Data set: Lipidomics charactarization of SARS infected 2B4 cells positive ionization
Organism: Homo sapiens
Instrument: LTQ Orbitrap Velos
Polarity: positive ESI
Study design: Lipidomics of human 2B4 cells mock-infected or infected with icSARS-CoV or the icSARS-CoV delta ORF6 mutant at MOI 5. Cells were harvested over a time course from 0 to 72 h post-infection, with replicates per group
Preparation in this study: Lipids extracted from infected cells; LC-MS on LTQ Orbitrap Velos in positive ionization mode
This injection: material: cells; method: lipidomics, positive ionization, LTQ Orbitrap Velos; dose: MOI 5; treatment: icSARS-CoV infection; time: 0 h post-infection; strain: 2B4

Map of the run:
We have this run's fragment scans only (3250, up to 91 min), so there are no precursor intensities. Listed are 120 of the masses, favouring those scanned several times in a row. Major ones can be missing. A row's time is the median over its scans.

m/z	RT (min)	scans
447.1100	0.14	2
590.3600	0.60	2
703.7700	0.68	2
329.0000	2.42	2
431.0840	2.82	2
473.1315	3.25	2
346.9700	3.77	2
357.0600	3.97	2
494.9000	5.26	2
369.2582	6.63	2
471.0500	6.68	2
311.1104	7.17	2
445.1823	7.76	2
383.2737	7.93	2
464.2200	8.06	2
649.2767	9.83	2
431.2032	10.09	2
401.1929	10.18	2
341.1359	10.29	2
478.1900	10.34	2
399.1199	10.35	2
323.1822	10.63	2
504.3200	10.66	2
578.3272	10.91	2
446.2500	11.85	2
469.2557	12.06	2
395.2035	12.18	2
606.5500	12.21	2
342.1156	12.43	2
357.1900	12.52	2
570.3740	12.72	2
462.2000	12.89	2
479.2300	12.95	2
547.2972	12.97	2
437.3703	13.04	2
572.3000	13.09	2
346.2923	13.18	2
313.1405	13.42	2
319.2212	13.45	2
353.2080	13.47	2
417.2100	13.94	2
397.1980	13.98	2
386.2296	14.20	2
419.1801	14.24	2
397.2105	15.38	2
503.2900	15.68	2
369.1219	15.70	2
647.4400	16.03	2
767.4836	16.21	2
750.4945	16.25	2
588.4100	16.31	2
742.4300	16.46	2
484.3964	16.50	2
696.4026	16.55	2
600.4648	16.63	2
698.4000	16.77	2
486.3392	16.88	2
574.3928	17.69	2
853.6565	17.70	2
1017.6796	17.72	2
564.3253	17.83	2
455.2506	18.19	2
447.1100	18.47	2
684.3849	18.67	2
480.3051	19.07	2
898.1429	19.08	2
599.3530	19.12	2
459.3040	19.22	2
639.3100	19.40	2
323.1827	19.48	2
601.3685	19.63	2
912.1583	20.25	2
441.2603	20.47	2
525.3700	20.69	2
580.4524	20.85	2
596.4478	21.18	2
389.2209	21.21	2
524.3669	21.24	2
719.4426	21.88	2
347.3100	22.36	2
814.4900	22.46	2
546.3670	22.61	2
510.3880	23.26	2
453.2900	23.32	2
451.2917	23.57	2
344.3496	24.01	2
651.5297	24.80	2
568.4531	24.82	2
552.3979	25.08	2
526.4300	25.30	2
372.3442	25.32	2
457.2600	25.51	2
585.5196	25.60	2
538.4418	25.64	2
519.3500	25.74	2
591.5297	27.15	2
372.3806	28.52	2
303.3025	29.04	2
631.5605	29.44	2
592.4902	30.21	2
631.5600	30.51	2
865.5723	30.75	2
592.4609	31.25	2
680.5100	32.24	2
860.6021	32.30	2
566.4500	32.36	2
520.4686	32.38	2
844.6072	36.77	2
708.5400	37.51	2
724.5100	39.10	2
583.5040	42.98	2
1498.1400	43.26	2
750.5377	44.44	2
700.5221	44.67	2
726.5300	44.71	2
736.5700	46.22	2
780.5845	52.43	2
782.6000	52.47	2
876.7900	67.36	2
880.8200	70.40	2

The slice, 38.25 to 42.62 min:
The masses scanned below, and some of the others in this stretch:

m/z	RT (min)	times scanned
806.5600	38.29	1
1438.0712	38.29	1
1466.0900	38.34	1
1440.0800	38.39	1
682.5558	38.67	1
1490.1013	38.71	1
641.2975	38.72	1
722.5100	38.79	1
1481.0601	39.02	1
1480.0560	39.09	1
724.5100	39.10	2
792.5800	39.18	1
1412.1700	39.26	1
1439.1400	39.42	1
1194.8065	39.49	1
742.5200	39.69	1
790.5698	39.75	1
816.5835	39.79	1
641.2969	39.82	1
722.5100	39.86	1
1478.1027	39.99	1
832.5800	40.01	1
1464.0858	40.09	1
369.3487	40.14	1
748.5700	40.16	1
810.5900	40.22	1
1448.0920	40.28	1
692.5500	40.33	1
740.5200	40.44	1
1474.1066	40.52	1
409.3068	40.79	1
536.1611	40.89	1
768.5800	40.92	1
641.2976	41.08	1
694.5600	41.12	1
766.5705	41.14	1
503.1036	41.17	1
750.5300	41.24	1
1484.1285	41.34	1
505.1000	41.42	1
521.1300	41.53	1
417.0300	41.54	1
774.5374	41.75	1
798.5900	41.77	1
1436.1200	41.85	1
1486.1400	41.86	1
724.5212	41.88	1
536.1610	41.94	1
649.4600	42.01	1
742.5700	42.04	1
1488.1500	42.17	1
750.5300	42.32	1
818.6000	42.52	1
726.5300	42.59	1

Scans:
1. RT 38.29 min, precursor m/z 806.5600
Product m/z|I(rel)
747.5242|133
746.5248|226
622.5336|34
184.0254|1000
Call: Ion formula probably C46H81NO8P+. This scan alone may not settle the call.

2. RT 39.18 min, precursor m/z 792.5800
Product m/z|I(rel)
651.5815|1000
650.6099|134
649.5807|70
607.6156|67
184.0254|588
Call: Ion formula probably C46H83NO7P+. This scan alone may not settle the call. (p = 0.70).
Peak formulas, by exact mass:
  607.6156 C44H79+
  651.5815 C41H80O3P+

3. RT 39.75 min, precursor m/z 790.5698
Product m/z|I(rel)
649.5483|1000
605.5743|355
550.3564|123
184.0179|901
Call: Ion formula probably C46H81NO7P+.

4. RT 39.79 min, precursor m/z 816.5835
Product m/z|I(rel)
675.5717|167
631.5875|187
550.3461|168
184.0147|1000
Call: Tentatively the lipid PC 40:6 (C48H84NO8P, [M+H-H2O]+). (p = 0.65).
Peak formulas, by exact mass:
  184.0147 C7H7NO3P+

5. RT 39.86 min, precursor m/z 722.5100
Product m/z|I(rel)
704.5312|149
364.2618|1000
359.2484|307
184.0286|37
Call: Ion formula probably C41H73NO7P+. (p = 0.52).
Peak formulas, by exact mass:
  364.2618 C25H34NO+

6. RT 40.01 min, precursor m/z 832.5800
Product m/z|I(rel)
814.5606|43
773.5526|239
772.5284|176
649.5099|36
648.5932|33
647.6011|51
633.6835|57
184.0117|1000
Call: Tentatively the lipid PC 38:4 (C46H84NO8P, [M+Na]+). This ion alone may not settle the call. (p = 0.60).
Peak formulas, by exact mass:
  184.0117 C5H8NNaO3P+
  772.5284 C44H78NaO7P+•

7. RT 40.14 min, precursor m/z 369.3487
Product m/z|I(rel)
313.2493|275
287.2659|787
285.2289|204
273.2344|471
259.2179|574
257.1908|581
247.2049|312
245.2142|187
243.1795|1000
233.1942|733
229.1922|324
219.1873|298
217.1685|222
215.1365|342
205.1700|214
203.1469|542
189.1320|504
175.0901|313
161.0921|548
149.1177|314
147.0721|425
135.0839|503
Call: Ion formula probably C27H45+. This scan alone may not settle the call. Much of the strong signal is not assigned to this ion.

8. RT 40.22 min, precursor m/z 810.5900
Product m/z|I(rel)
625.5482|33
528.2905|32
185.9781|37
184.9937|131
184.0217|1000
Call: Ion formula probably C46H85NO8P+. This scan alone may not settle the call.

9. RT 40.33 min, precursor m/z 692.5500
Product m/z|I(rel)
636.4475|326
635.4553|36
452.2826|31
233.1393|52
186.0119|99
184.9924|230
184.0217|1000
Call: Ion formula probably C38H79NO7P+. This scan alone may not settle the call. Much of the strong signal is not assigned to this ion.

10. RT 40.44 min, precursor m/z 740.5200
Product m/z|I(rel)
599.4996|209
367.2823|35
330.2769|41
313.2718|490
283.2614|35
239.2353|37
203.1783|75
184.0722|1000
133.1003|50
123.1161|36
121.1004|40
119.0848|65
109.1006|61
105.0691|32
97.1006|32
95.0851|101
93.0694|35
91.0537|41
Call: The ion is C41H75NO8P+. (p = 1.00).
Peak formulas, by exact mass:
  91.0537 C7H7+
  95.0851 C7H11+
  109.1006 C8H13+
  119.0848 C9H11+
  133.1003 C10H13+
  184.0722 C5H15NO4P+
  203.1783 C15H23+
  313.2718 C19H37O3+
  330.2769 C22H36NO+
  599.4996 C39H67O4+

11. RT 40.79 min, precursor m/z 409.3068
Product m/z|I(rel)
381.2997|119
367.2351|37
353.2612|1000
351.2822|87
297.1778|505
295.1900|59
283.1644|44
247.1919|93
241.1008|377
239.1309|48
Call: Ion formula probably C28H41O2+. This scan alone may not settle the call. Much of the strong signal is not assigned to this ion.

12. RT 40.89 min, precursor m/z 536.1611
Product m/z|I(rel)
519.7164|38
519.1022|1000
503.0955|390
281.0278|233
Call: Reads as siloxane background ion. This scan alone may not settle the call. (p = 0.93)

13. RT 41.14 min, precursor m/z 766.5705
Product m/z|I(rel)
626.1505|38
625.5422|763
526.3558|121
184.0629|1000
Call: Ion formula probably C44H81NO7P+. (p = 0.71)

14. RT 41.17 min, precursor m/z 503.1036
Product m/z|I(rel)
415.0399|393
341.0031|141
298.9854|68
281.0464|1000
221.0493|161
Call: Reads as siloxane background ion. (p = 0.95)

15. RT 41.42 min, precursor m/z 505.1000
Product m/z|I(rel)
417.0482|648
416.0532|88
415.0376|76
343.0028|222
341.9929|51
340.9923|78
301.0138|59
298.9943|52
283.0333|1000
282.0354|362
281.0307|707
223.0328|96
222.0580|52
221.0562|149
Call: Reads as siloxane background ion. This scan alone may not settle the call. (p = 0.89)

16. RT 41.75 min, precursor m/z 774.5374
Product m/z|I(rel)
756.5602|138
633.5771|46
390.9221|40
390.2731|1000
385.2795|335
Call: Ion formula probably C45H77NO7P+. This scan alone may not settle the call. (p = 0.53).
Peak formulas, by exact mass:
  390.2731 C20H41NO4P+

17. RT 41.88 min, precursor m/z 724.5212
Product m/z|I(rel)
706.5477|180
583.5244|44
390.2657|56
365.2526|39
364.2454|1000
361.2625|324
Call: The ion is C41H75NO7P+. (p = 0.94). Class: Glycerophospholipids. This scan alone may not settle the call.
Peak formulas, by exact mass:
  364.2454 C21H34NO4+

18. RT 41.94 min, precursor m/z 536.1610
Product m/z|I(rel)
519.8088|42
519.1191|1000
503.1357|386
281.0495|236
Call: Reads as siloxane background ion. This scan alone may not settle the call. (p = 0.93)

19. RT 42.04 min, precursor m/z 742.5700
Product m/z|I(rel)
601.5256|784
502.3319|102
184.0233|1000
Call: Ion formula probably C42H81NO7P+.

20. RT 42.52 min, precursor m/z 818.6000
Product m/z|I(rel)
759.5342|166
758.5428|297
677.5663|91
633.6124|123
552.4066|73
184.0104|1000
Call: Ion formula probably C48H85NO7P+. This scan alone may not settle the call. Much of the strong signal is not assigned to this ion.

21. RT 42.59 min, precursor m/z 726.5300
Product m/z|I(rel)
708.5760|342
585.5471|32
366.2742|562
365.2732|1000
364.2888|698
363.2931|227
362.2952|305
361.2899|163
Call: Ion formula probably C41H75NO7P+. What was isolated is the M+2 isotope of that ion.

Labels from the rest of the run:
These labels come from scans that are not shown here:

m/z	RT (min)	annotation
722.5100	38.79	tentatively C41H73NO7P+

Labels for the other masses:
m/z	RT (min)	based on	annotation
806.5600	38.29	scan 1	tentatively C46H81NO8P+
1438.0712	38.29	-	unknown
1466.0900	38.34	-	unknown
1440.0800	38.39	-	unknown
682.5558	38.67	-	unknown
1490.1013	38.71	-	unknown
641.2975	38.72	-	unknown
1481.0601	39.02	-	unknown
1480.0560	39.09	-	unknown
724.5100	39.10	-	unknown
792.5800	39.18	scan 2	tentatively C46H83NO7P+
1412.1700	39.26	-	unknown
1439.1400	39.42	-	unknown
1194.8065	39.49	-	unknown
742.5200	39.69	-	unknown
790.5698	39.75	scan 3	tentatively C46H81NO7P+
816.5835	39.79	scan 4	tentatively PC 40:6, C48H84NO8P [M+H-H2O]+
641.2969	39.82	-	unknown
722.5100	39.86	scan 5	tentatively C41H73NO7P+
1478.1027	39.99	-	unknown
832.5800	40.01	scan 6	tentatively PC 38:4, C46H84NO8P [M+Na]+
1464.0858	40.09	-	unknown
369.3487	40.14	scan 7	tentatively C27H45+ (the spectrum may be mixed)
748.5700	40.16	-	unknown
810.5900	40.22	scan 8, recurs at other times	tentatively C46H85NO8P+ (perhaps background, or a peak's tail)
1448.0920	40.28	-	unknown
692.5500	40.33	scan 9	tentatively C38H79NO7P+ (the spectrum may be mixed)
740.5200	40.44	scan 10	C41H75NO8P+
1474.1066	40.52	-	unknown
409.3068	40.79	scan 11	tentatively C28H41O2+ (the spectrum may be mixed)
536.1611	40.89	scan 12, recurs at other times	probably a siloxane background ion (perhaps background, or a peak's tail)
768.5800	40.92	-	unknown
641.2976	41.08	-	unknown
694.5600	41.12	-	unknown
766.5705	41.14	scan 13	tentatively C44H81NO7P+
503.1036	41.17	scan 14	probably a siloxane background ion
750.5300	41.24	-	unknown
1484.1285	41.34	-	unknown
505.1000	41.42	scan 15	probably a siloxane background ion
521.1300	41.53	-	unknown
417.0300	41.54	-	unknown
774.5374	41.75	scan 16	tentatively C45H77NO7P+
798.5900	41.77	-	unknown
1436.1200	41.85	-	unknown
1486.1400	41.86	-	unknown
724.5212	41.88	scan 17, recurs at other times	probably C41H75NO7P+ (perhaps background, or a peak's tail)
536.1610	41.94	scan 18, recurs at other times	probably a siloxane background ion (perhaps background, or a peak's tail)
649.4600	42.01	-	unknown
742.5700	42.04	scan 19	tentatively C42H81NO7P+
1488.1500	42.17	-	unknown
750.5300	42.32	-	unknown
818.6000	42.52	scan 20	tentatively C48H85NO7P+ (the spectrum may be mixed)
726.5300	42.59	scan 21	perhaps an isotope peak of C41H75NO7P+